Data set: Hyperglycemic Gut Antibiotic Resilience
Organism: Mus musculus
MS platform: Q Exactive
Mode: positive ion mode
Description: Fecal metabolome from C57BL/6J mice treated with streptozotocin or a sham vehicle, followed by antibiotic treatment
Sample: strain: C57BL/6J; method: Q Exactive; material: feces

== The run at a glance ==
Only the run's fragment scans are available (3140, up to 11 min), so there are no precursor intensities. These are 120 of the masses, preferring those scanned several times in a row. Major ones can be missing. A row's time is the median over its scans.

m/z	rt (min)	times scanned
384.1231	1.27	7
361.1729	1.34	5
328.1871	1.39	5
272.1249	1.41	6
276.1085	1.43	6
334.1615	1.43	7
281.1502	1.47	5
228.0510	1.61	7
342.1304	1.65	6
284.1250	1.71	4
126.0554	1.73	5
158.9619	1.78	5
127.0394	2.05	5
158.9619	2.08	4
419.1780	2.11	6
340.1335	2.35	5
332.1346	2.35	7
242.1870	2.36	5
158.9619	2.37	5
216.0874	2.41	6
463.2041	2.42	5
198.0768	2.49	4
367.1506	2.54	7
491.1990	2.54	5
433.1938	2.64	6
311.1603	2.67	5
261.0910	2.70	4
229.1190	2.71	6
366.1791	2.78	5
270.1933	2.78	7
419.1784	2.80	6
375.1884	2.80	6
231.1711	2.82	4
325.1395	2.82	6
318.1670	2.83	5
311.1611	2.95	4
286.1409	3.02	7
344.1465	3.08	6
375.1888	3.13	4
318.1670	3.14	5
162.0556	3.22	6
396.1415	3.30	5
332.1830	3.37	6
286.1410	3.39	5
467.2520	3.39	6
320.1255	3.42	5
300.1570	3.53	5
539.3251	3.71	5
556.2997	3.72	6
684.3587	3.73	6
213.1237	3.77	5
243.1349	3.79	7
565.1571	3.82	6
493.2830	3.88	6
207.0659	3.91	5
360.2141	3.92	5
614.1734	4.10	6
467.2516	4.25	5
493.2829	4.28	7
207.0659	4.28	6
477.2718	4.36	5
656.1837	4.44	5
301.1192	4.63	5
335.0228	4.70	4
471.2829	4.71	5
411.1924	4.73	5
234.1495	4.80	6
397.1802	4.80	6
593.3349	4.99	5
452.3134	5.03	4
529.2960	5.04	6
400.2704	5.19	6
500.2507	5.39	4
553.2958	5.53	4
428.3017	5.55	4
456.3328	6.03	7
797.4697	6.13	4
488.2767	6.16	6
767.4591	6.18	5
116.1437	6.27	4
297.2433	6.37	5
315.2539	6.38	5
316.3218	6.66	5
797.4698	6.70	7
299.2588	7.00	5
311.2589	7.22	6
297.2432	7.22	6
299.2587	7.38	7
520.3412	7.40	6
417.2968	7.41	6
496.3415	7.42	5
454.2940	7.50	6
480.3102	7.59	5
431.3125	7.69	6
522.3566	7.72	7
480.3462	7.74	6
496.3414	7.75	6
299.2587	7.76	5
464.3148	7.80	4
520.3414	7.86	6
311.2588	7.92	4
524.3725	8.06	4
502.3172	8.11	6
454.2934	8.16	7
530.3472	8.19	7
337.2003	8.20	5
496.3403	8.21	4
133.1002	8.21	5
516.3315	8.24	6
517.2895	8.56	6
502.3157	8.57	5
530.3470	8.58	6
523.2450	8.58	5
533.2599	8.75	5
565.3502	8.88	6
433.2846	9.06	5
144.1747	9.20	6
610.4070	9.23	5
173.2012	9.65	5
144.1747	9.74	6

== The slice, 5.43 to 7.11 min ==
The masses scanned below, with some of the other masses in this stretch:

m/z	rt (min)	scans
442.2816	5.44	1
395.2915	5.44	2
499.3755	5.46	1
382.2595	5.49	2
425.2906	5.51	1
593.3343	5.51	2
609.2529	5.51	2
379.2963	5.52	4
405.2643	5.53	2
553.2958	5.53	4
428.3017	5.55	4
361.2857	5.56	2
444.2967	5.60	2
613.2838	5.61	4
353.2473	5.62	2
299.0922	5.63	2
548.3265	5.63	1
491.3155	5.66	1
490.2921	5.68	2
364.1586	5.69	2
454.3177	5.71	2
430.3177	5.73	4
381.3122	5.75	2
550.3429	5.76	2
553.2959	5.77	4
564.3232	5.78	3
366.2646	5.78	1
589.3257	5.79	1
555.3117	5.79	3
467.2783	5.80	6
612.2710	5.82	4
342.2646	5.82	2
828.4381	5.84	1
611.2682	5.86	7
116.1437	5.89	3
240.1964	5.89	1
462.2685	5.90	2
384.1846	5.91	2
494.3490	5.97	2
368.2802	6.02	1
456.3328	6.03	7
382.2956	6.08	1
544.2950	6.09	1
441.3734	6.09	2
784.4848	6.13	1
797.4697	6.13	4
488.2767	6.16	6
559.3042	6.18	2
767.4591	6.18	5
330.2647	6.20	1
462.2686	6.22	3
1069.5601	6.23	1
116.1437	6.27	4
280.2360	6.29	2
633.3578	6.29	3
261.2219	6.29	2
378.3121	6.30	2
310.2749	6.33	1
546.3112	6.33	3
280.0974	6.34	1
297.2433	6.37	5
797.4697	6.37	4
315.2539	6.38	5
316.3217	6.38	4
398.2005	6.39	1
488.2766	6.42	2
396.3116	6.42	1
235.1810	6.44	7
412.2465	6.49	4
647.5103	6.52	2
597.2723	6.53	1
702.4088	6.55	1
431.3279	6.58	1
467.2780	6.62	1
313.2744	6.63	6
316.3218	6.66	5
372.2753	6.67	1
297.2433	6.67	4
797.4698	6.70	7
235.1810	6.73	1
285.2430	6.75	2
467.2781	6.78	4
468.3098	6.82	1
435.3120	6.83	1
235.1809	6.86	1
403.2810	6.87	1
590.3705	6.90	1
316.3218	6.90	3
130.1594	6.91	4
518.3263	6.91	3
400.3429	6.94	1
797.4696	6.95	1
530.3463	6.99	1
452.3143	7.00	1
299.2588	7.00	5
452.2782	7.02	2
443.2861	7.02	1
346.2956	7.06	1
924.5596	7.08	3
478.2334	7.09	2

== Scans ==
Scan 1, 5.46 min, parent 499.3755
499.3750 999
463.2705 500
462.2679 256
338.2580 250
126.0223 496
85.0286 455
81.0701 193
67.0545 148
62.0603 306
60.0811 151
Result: Fragments with one fitting formula: 85.0286 C4H5O2+, 81.0701 C6H9+, 67.0545 C5H7+, 62.0603 C2H8NO+, 60.0811 C3H10N+. Often a marker: 85.0286 (the acylcarnitine marker); isomers are possible.

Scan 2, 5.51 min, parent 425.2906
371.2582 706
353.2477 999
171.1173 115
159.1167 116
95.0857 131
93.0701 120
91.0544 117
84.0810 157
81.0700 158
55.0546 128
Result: Losses from the precursor: 3 H2O to 371.2582. Fragments with one fitting formula: 171.1173 C13H15+, 159.1167 C12H15+, 95.0857 C7H11+, 93.0701 C7H9+, 91.0544 C7H7+, 84.0810 C5H10N+, 81.0700 C6H9+, 55.0546 C4H7+. Often a marker: 84.0810 (lysine or pipecolate immonium); isomers are possible.

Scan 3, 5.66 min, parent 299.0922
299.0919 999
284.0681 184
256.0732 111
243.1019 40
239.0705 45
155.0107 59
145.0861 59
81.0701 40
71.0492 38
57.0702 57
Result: [M+H]+ of C17H14O5; a weak lead is Alfalone, COc1ccc(-c2coc3cc(OC)c(O)cc3c2=O)cc1 or something close to it. Estimated probability 0.51.
Peaks:
  71.0492 = C4H7O+
  81.0701 = C6H9+
  239.0705 = C15H11O3+ (loss of C2H4O2)
  243.1019 = C15H15O3+ (loss of C2O2)
  256.0732 = C15H12O4+•
  284.0681 = C16H12O5+•
  299.0919 = C17H15O5+ precursor

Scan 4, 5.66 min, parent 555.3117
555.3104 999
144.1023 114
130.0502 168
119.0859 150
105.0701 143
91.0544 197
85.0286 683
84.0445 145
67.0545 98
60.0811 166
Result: Formula candidates: C28H47N2O7S+, score 0.60. Under C28H47N2O7S+: assigned ions: 144.1023 C7H14NO2+, 130.0502 C5H8NO3+, 119.0859 C9H11+, 105.0701 C8H9+, 91.0544 C7H7+, 85.0286 C4H5O2+, 84.0445 C4H6NO+, 67.0545 C5H7+, 60.0811 C3H10N+.

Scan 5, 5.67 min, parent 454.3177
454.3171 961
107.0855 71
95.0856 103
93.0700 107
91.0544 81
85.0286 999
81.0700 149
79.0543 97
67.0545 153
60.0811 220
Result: Level 3: CAR 18:3;O2 | C25H43NO6 | [M+H]+.
Peaks:
  60.0811 = C3H10N+
  67.0545 = C5H7+
  79.0543 = C6H7+
  81.0700 = C6H9+
  85.0286 = C4H5O2+
  91.0544 = C7H7+
  93.0700 = C7H9+
  95.0856 = C7H11+
  107.0855 = C8H11+
  454.3171 = C25H44NO6+ precursor

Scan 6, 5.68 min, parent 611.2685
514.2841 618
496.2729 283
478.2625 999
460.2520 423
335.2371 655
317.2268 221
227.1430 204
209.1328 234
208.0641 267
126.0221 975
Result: Ion C26H47N2O10S2+, likely [M+NH4]+ of C26H43NO10S2; structure open. Estimated probability 0.85.
Structure candidates for C26H43NO10S2 [M+NH4]+, most likely first:
  CC(CCC(=O)NCCS(=O)(=O)O)C1CCC2C3C(=O)CC4CC(OS(=O)(=O)O)CCC4(C)C3CC(O)C12C (in silico): 0.06
  CC(CCC(=O)NCCS(=O)(=O)O)C1CCC2C3C(OS(=O)(=O)O)CC4CC(=O)CCC4(C)C3CC(O)C12C (in silico): 0.04
  something else: 0.90
Peaks:
  126.0221 = C2H8NO3S+
  208.0641 = C7H14NO4S+
  227.1430 = C16H19O+
  514.2841 = C26H44NO7S+ (loss of H3NO3S)

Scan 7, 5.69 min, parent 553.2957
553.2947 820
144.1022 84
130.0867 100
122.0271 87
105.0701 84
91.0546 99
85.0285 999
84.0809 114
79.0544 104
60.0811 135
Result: Best ion formula, uncertain: C26H46N2NaO7S+. This ion alone may not settle the call. Estimated probability 0.69.
Peaks:
  60.0811 = C3H10N+
  79.0544 = C6H7+
  84.0809 = C5H10N+
  85.0285 = C4H5O2+
  91.0546 = C7H7+
  105.0701 = C8H9+
  122.0271 = C3H8NO2S+
  130.0867 = C6H12NO2+
  144.1022 = C7H14NO2+
  553.2947 = C26H46N2NaO7S+ precursor

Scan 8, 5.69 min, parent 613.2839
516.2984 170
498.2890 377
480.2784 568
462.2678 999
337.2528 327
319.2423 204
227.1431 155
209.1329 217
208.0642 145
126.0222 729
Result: The ion is C26H49N2O10S2+. Estimated probability 0.97. Class: Steroids and steroid derivatives.
Peaks:
  126.0222 = C2H8NO3S+
  208.0642 = C7H14NO4S+
  227.1431 = C16H19O+
  516.2984 = C26H46NO7S+ (loss of H3NO3S)

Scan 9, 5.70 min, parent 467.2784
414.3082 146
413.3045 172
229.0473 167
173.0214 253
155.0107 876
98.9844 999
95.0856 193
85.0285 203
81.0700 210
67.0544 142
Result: Ion C22H44O8P+, likely [M+H]+ of C22H43O8P; structure open. Estimated probability 0.72.
Peaks:
  67.0544 = C5H7+
  81.0700 = C6H9+
  85.0285 = C4H5O2+
  95.0856 = C7H11+
  98.9844 = H4O4P+
  155.0107 = C3H8O5P+
  173.0214 = C3H10O6P+
  229.0473 = C6H14O7P+

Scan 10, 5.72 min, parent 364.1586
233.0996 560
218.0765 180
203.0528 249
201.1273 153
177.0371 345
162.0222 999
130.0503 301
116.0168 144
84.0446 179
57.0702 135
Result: Formula candidates: C19H26NO4S+, score 0.87. If right, neutral C19H25NO4S, [M+H]+. Under C19H26NO4S+: fragment formulas: 233.0996 C14H17OS+, 203.0528 C12H11OS+, 201.1273 C14H17O+, 177.0371 C10H9OS+, 162.0222 C5H8NO3S+, 130.0503 C5H8NO3+, 116.0168 C4H6NOS+, 84.0446 C4H6NO+, 57.0702 C4H9+.

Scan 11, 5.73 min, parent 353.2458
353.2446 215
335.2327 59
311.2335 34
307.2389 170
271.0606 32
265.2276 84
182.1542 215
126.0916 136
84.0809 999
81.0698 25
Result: Best ion formula, uncertain: C19H33N2O4+. Estimated probability 0.78.
Peaks:
  84.0809 = C5H10N+
  126.0916 = C7H12NO+
  182.1542 = C11H20NO+ (loss of C8H13NO3)
  265.2276 = C16H29N2O+ (loss of C3H4O3)
  307.2389 = C18H31N2O2+ (loss of CH2O2)
  335.2327 = C19H31N2O3+ (loss of H2O)
  353.2446 = C19H33N2O4+ precursor

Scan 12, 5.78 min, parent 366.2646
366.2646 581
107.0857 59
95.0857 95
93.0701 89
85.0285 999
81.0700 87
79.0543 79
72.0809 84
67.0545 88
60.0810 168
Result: A weak lead: CAR 14:3, C21H35NO4, [M+H]+. Estimated probability 0.67.
Peaks:
  60.0810 = C3H10N+
  67.0545 = C5H7+
  72.0809 = C4H10N+
  79.0543 = C6H7+
  81.0700 = C6H9+
  85.0285 = C4H5O2+
  93.0701 = C7H9+
  95.0857 = C7H11+
  107.0857 = C8H11+
  366.2646 = C21H36NO4+ precursor

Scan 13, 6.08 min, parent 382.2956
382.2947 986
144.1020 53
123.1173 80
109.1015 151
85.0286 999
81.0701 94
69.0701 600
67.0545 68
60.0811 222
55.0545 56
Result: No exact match. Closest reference: CAR 18:2 ([M+H]+ 424.3421), shifted by -42.0470 (-C3H6). That gives C22H39NO4 ([M+H]+). Most simply C3H6 fewer (shorter chain), position undetermined. The formula is firmer than the structure.
Peaks:
  55.0545 = C4H7+
  60.0811 = C3H10N+
  67.0545 = C5H7+
  69.0701 = C5H9+
  81.0701 = C6H9+
  85.0286 = C4H5O2+
  109.1015 = C8H13+
  123.1173 = C9H15+
  144.1020 = C7H14NO2+
  382.2947 = C22H40NO4+ precursor

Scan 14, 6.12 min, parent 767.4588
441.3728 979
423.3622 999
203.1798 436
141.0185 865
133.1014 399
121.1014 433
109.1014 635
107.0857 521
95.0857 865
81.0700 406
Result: Likely Soyasaponin IV, CC1(C)CC(O)C2(C)CCC3(C)C(=CCC4C5(C)CCC(OC6OC(C(=O)O)C(O)C(O)C6OC6OCC(O)C(O)C6O)C(C)(CO)C5CCC43C)C2C1 or a close isomer (C41H66O13, [M+H]+). Estimated probability 0.90. Class: Prenol lipids.
Structure candidates for C41H66O13 [M+H]+, most likely first:
  Soyasaponin IV, CC1(C)CC(O)C2(C)CCC3(C)C(=CCC4C5(C)CCC(OC6OC(C(=O)O)C(O)C(O)C6OC6OCC(O)C(O)C6O)C(C)(CO)C5CCC43C)C2C1: 0.18
  something else: 0.82
Peaks:
  81.0700 = C6H9+
  95.0857 = C7H11+
  107.0857 = C8H11+
  109.1014 = C8H13+
  121.1014 = C9H13+
  133.1014 = C10H13+
  141.0185 = C6H5O4+
  203.1798 = C15H23+
  423.3622 = C30H47O+
  441.3728 = C30H49O2+

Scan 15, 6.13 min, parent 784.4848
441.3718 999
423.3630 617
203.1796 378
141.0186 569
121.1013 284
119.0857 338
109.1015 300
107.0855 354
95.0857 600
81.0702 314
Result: Elutes with scan 14, and together they fit one molecule, C41H66O13, as [M+H]+ there and [M+NH4]+ here. The ion is then C41H70NO13+.
Peaks:
  81.0702 = C6H9+
  95.0857 = C7H11+
  107.0855 = C8H11+
  109.1015 = C8H13+
  119.0857 = C9H11+
  121.1013 = C9H13+
  141.0186 = C6H5O4+
  203.1796 = C15H23+
  423.3630 = C30H47O+
  441.3718 = C30H49O2+

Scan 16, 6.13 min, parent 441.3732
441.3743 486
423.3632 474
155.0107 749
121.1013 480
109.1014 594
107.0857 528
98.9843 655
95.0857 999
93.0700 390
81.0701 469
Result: The ion is C30H49O2+. Estimated probability 0.99. Class: Prenol lipids.
Peaks:
  81.0701 = C6H9+
  93.0700 = C7H9+
  95.0857 = C7H11+
  107.0857 = C8H11+
  109.1014 = C8H13+
  121.1013 = C9H13+
  423.3632 = C30H47O+ (loss of H2O)
  441.3743 = C30H49O2+ precursor

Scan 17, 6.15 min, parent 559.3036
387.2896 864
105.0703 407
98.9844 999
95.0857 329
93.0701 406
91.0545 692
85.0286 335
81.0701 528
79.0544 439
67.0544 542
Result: A weak lead: LPG 22:5, C28H47O9P, [M+H]+. Estimated probability 0.67.
Peaks:
  67.0544 = C5H7+
  79.0544 = C6H7+
  81.0701 = C6H9+
  85.0286 = C4H5O2+
  91.0545 = C7H7+
  93.0701 = C7H9+
  95.0857 = C7H11+
  98.9844 = H4O4P+
  105.0703 = C8H9+
  387.2896 = C25H39O3+ (loss of C3H9O6P)

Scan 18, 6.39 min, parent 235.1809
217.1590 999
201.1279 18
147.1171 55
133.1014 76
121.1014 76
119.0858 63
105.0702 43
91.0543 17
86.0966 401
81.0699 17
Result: Ion C14H23N2O+, likely [M+H]+ of C14H22N2O; structure open. Some main peaks are unassigned, so the spectrum may be mixed.

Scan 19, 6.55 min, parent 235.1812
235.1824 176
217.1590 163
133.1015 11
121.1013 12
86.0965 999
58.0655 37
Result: Ion C14H23N2O+, likely [M+H]+ of C14H22N2O; structure open. Estimated probability 1.00. Class: Benzene and substituted derivatives.
Peaks:
  86.0965 = C5H12N+ (loss of C9H11NO)
  235.1824 = C14H23N2O+ precursor

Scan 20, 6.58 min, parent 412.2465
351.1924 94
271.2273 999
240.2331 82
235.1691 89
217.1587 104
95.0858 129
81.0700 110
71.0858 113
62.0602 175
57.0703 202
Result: Fragments are those of a lysophosphatidylethanolamine. Mass fits LPE 13:0, C18H38NO7P, as [M+H]+.
Peaks:
  57.0703 = C4H9+
  62.0602 = C2H8NO+
  71.0858 = C5H11+
  81.0700 = C6H9+
  95.0858 = C7H11+
  217.1587 = C15H21O+
  235.1691 = C15H23O2+
  240.2331 = C15H30NO+ (loss of C3H9O6P)
  271.2273 = C16H31O3+ (loss of C2H8NO4P)
  351.1924 = C16H32O6P+ (loss of C2H7NO)

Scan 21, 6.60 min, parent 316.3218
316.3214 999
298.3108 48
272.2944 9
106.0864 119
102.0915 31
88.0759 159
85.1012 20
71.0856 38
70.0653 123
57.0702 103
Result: The ion is C19H42NO2+. Estimated probability 1.00.
Peaks:
  57.0702 = C4H9+
  71.0856 = C5H11+
  85.1012 = C6H13+
  272.2944 = C17H38NO+ (loss of C2H4O)
  298.3108 = C19H40NO+ (loss of H2O)
  316.3214 = C19H42NO2+ precursor

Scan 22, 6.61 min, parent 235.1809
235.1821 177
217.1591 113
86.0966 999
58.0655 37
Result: Ion C14H23N2O+, likely [M+H]+ of C14H22N2O; structure open. Estimated probability 0.98.
Structure candidates for C14H22N2O [M+H]+, most likely first:
  3-(diethylamino)-N-(2-methylphenyl)propanamide, CCN(CC)CCC(=O)Nc1ccccc1C: 0.04
  3-(diethylamino)-N-(4-methylphenyl)propanamide, CCN(CC)CCC(=O)Nc1ccc(C)cc1: 0.03
  2-(diethylamino)-N-(2,4-dimethylphenyl)acetamide, CCN(CC)CC(=O)Nc1ccc(C)cc1C: 0.03
  something else: 0.90
Peaks:
  86.0966 = C5H12N+ (loss of C9H11NO)
  235.1821 = C14H23N2O+ precursor

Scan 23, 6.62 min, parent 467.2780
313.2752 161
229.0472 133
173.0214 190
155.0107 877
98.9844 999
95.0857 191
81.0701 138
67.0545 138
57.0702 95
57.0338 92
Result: Ion C22H44O8P+, likely [M+H]+ of C22H43O8P; structure open. Estimated probability 0.91. Class: Glycerophospholipids.
Peaks:
  57.0338 = C3H5O+
  57.0702 = C4H9+
  67.0545 = C5H7+
  81.0701 = C6H9+
  95.0857 = C7H11+
  98.9844 = H4O4P+
  155.0107 = C3H8O5P+
  173.0214 = C3H10O6P+
  229.0472 = C6H14O7P+
  313.2752 = C19H37O3+ (loss of C3H7O5P)

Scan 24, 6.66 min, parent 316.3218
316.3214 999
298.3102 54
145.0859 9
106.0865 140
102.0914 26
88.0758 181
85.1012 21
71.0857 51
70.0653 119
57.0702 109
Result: The ion is C19H42NO2+. Estimated probability 1.00.
Peaks:
  57.0702 = C4H9+
  71.0857 = C5H11+
  85.1012 = C6H13+
  298.3102 = C19H40NO+ (loss of H2O)
  316.3214 = C19H42NO2+ precursor

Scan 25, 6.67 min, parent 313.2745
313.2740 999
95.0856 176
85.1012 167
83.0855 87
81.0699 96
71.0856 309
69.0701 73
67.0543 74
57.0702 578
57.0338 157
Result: The ion is C19H37O3+. Estimated probability 1.00. Class: Glycerolipids.
Peaks:
  57.0338 = C3H5O+
  57.0702 = C4H9+
  67.0543 = C5H7+
  69.0701 = C5H9+
  71.0856 = C5H11+
  81.0699 = C6H9+
  83.0855 = C6H11+
  85.1012 = C6H13+
  95.0856 = C7H11+
  313.2740 = C19H37O3+ precursor

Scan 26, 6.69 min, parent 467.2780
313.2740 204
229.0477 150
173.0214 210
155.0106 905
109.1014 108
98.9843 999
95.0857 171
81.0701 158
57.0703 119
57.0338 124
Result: Ion C22H44O8P+, likely [M+H]+ of C22H43O8P; structure open. Estimated probability 0.91. Class: Glycerophospholipids.
Peaks:
  57.0338 = C3H5O+
  57.0703 = C4H9+
  81.0701 = C6H9+
  95.0857 = C7H11+
  98.9843 = H4O4P+
  109.1014 = C8H13+
  155.0106 = C3H8O5P+
  173.0214 = C3H10O6P+
  229.0477 = C6H14O7P+
  313.2740 = C19H37O3+ (loss of C3H7O5P)

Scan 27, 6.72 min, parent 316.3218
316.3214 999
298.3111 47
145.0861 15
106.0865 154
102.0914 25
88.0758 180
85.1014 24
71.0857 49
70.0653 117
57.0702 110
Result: The ion is C19H42NO2+. Estimated probability 1.00.
Peaks:
  57.0702 = C4H9+
  71.0857 = C5H11+
  85.1014 = C6H13+
  298.3111 = C19H40NO+ (loss of H2O)
  316.3214 = C19H42NO2+ precursor

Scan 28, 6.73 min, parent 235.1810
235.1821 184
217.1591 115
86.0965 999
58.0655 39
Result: Ion C14H23N2O+, likely [M+H]+ of C14H22N2O; structure open. Estimated probability 0.98.
Peaks:
  86.0965 = C5H12N+ (loss of C9H11NO)
  235.1821 = C14H23N2O+ precursor

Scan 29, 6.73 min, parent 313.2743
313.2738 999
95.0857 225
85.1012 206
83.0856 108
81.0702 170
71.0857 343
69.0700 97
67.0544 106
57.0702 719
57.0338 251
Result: The ion is C19H37O3+. Estimated probability 1.00. Class: Glycerolipids.
Peaks:
  57.0338 = C3H5O+
  57.0702 = C4H9+
  67.0544 = C5H7+
  69.0700 = C5H9+
  71.0857 = C5H11+
  81.0702 = C6H9+
  83.0856 = C6H11+
  85.1012 = C6H13+
  95.0857 = C7H11+
  313.2738 = C19H37O3+ precursor

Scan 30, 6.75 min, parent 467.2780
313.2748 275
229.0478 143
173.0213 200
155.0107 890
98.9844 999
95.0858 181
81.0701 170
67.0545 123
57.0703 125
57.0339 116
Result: Ion C22H44O8P+, likely [M+H]+ of C22H43O8P; structure open. Estimated probability 0.91. Class: Glycerophospholipids.
Peaks:
  57.0339 = C3H5O+
  57.0703 = C4H9+
  67.0545 = C5H7+
  81.0701 = C6H9+
  95.0858 = C7H11+
  98.9844 = H4O4P+
  155.0107 = C3H8O5P+
  173.0213 = C3H10O6P+
  229.0478 = C6H14O7P+
  313.2748 = C19H37O3+ (loss of C3H7O5P)

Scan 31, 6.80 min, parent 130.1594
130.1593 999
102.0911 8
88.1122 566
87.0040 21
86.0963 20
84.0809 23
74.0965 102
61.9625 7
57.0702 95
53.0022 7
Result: The ion is C8H20N+. Estimated probability 1.00. Class: Organonitrogen compounds.
Peaks:
  57.0702 = C4H9+ (loss of C4H11N)
  74.0965 = C4H12N+ (loss of C4H8)
  88.1122 = C5H14N+ (loss of C3H6)
  130.1593 = C8H20N+ precursor

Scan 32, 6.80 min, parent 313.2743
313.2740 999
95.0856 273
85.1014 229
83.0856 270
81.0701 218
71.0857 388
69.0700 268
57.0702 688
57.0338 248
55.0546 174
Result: The ion is C19H37O3+. Estimated probability 1.00. Class: Glycerolipids.
Peaks:
  55.0546 = C4H7+
  57.0338 = C3H5O+
  57.0702 = C4H9+
  69.0700 = C5H9+
  71.0857 = C5H11+
  81.0701 = C6H9+
  83.0856 = C6H11+
  85.1014 = C6H13+
  95.0856 = C7H11+
  313.2740 = C19H37O3+ precursor

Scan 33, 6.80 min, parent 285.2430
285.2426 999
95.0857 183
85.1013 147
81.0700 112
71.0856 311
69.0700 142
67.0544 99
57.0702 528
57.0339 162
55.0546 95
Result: The ion is C17H33O3+. Estimated probability 1.00. Class: Glycerolipids.
Peaks:
  55.0546 = C4H7+
  57.0339 = C3H5O+
  57.0702 = C4H9+
  67.0544 = C5H7+
  69.0700 = C5H9+
  71.0856 = C5H11+
  81.0700 = C6H9+
  85.1013 = C6H13+
  95.0857 = C7H11+ (loss of C10H22O3)
  285.2426 = C17H33O3+ precursor

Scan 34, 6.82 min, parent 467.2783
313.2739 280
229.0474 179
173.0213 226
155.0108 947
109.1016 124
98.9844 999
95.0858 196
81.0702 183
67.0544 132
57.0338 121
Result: Ion C22H44O8P+, likely [M+H]+ of C22H43O8P; structure open. Estimated probability 0.91. Class: Glycerophospholipids.
Peaks:
  57.0338 = C3H5O+
  67.0544 = C5H7+
  81.0702 = C6H9+
  95.0858 = C7H11+
  98.9844 = H4O4P+
  109.1016 = C8H13+
  155.0108 = C3H8O5P+
  173.0213 = C3H10O6P+
  229.0474 = C6H14O7P+
  313.2739 = C19H37O3+ (loss of C3H7O5P)

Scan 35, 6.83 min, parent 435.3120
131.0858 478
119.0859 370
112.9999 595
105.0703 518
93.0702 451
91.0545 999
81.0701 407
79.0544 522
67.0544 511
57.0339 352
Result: Fragments with one fitting formula: 131.0858 C10H11+, 119.0859 C9H11+, 105.0703 C8H9+, 93.0702 C7H9+, 91.0545 C7H7+, 81.0701 C6H9+, 79.0544 C6H7+, 67.0544 C5H7+, 57.0339 C3H5O+. Often a marker: 91.0545 (benzyl or tropylium); isomers are possible.

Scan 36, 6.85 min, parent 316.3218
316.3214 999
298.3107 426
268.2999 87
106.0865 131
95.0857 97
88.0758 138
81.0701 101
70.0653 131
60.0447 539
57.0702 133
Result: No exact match. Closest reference: SPB 17:1;O2 ([M+H]+ 286.2741), shifted by +30.0470 (+C2H6). Likely C19H41NO2, observed as [M+H]+. Treat the relationship as a lead only.
Peaks:
  57.0702 = C4H9+
  60.0447 = C2H6NO+
  70.0653 = C4H8N+
  81.0701 = C6H9+
  88.0758 = C4H10NO+
  95.0857 = C7H11+
  268.2999 = C18H38N+ (loss of CH4O2)
  298.3107 = C19H40NO+ (loss of H2O)
  316.3214 = C19H42NO2+ precursor

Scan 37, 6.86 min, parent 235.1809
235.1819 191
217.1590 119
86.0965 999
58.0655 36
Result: Ion C14H23N2O+, likely [M+H]+ of C14H22N2O; structure open. Estimated probability 0.96.
Structure candidates for C14H22N2O [M+H]+, most likely first:
  3-(diethylamino)-N-(2-methylphenyl)propanamide, CCN(CC)CCC(=O)Nc1ccccc1C: 0.05
  3-(diethylamino)-N-(4-methylphenyl)propanamide, CCN(CC)CCC(=O)Nc1ccc(C)cc1: 0.04
  2-(diethylamino)-N-(2,4-dimethylphenyl)acetamide, CCN(CC)CC(=O)Nc1ccc(C)cc1C: 0.04
  something else: 0.87
Peaks:
  86.0965 = C5H12N+ (loss of C9H11NO)
  235.1819 = C14H23N2O+ precursor

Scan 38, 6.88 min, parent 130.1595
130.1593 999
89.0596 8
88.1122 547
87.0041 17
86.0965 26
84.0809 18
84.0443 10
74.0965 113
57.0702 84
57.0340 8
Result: The ion is C8H20N+. Estimated probability 1.00. Class: Organonitrogen compounds.
Peaks:
  57.0702 = C4H9+ (loss of C4H11N)
  74.0965 = C4H12N+ (loss of C4H8)
  86.0965 = C5H12N+ (loss of C3H8)
  88.1122 = C5H14N+ (loss of C3H6)
  130.1593 = C8H20N+ precursor

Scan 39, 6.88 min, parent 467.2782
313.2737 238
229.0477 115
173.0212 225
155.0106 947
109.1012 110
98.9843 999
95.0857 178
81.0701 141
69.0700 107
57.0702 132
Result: Ion C22H44O8P+, likely [M+H]+ of C22H43O8P; structure open. Estimated probability 0.91. Class: Glycerophospholipids.
Peaks:
  57.0702 = C4H9+
  69.0700 = C5H9+
  81.0701 = C6H9+
  95.0857 = C7H11+
  98.9843 = H4O4P+
  109.1012 = C8H13+
  155.0106 = C3H8O5P+
  173.0212 = C3H10O6P+
  229.0477 = C6H14O7P+
  313.2737 = C19H37O3+ (loss of C3H7O5P)

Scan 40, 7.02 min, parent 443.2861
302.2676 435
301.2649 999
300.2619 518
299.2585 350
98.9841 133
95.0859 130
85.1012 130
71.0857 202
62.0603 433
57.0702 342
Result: Fragments with one fitting formula: 95.0859 C7H11+, 85.1012 C6H13+, 71.0857 C5H11+, 62.0603 C2H8NO+, 57.0702 C4H9+.

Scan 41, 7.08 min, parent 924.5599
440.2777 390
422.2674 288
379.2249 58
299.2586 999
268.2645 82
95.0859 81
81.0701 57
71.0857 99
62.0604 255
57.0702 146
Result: Fragments with one fitting formula: 95.0859 C7H11+, 81.0701 C6H9+, 71.0857 C5H11+, 62.0604 C2H8NO+, 57.0702 C4H9+.

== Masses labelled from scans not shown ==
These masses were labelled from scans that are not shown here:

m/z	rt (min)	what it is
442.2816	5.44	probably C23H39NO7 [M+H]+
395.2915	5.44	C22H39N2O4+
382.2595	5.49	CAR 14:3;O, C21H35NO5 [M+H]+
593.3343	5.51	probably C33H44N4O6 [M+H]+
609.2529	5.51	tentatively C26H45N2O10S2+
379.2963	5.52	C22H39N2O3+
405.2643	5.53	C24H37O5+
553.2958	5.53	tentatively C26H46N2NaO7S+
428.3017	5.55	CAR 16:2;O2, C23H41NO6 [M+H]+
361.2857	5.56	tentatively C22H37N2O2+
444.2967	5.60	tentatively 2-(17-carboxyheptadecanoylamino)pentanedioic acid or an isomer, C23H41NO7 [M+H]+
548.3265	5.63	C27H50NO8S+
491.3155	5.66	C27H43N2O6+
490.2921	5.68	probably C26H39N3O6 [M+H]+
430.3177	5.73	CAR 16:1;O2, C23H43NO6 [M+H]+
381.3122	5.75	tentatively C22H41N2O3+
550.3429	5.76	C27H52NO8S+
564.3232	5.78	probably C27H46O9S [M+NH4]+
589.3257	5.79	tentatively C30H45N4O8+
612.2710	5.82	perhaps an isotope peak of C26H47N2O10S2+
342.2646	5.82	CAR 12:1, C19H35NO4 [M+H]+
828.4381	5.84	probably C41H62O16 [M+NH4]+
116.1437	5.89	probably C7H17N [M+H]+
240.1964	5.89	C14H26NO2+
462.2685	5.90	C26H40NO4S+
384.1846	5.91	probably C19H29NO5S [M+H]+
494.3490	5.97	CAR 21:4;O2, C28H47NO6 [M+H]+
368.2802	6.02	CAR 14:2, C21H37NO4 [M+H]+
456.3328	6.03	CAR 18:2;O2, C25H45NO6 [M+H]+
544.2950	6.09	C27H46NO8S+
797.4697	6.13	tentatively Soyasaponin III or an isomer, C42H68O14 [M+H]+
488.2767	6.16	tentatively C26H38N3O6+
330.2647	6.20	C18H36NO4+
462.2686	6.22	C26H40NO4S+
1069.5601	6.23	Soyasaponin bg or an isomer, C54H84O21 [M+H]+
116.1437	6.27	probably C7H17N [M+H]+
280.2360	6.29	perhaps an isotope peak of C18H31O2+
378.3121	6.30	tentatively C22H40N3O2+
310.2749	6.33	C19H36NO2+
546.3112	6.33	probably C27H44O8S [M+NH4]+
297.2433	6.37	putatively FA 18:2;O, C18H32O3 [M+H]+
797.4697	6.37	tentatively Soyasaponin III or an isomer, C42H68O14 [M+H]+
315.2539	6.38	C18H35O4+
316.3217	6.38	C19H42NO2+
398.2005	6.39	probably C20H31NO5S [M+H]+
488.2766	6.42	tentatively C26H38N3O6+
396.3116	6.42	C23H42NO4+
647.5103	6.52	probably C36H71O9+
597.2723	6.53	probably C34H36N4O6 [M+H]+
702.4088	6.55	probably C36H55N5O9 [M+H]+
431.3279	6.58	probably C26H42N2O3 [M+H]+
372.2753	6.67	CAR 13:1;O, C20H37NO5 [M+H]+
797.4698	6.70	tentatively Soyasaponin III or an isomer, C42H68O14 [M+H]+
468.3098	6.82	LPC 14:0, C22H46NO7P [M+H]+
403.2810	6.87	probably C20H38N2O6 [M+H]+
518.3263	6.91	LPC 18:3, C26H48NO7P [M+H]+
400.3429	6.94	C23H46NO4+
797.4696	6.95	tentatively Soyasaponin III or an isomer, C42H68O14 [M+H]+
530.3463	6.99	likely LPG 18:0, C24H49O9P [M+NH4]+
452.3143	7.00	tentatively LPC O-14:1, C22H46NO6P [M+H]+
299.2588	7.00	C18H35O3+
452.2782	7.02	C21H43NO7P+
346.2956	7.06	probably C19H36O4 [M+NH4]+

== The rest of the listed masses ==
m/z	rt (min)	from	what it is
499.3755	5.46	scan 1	unlabelled
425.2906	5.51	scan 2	unlabelled
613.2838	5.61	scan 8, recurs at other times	C26H49N2O10S2+ (perhaps background, or a peak's tail)
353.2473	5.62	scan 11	tentatively C19H33N2O4+
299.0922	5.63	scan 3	tentatively Alfalone or an isomer, C17H14O5 [M+H]+
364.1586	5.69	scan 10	unlabelled
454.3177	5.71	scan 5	CAR 18:3;O2, C25H43NO6 [M+H]+
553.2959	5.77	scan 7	tentatively C26H46N2NaO7S+
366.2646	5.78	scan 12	tentatively CAR 14:3, C21H35NO4 [M+H]+
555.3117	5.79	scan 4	unlabelled
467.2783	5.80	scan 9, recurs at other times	probably C22H43O8P [M+H]+ (perhaps background, or a peak's tail)
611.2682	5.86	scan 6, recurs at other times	probably C26H43NO10S2 [M+NH4]+ (perhaps background, or a peak's tail)
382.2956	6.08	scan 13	probably C22H39NO4 [M+H]+
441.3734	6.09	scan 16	C30H49O2+
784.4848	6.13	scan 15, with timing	probably [M+NH4]+ of the molecule that gives 767.4591 (likely Soyasaponin IV or an isomer)
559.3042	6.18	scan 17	tentatively LPG 22:5, C28H47O9P [M+H]+
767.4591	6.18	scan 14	likely Soyasaponin IV or an isomer, C41H66O13 [M+H]+
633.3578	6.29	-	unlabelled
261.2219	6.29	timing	probably [M+H-2H2O]+ of the molecule that gives 297.2433 (putatively FA 18:2;O)
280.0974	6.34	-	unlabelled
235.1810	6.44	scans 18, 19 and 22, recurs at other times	probably C14H22N2O [M+H]+ (the spectrum may be mixed) (perhaps background, or a peak's tail)
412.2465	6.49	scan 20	LPE 13:0, C18H38NO7P [M+H]+
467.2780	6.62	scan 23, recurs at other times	probably C22H43O8P [M+H]+ (perhaps background, or a peak's tail)
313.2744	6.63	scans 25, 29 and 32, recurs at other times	C19H37O3+ (perhaps background, or a peak's tail)
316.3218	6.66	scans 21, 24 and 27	C19H42NO2+
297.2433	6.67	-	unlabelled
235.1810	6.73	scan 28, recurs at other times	probably C14H22N2O [M+H]+ (perhaps background, or a peak's tail)
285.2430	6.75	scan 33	C17H33O3+
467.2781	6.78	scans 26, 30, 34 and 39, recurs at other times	probably C22H43O8P [M+H]+ (perhaps background, or a peak's tail)
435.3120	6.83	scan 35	unlabelled
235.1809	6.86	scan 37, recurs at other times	probably C14H22N2O [M+H]+ (perhaps background, or a peak's tail)
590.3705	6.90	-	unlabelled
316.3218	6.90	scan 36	probably C19H41NO2 [M+H]+
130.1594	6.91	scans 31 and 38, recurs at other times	C8H20N+ (perhaps background, or a peak's tail)
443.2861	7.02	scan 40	unlabelled
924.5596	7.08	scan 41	unlabelled
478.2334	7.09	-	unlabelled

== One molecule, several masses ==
- At 6.18 min, 2 masses probably come from one molecule, likely Soyasaponin IV or an isomer (C41H66O13): 767.4591 [M+H]+ and 784.4848 [M+NH4]+.
- At 6.37 min, 2 masses probably come from one molecule, putatively FA 18:2;O (C18H32O3): 297.2433 [M+H]+ and 261.2219 [M+H-2H2O]+.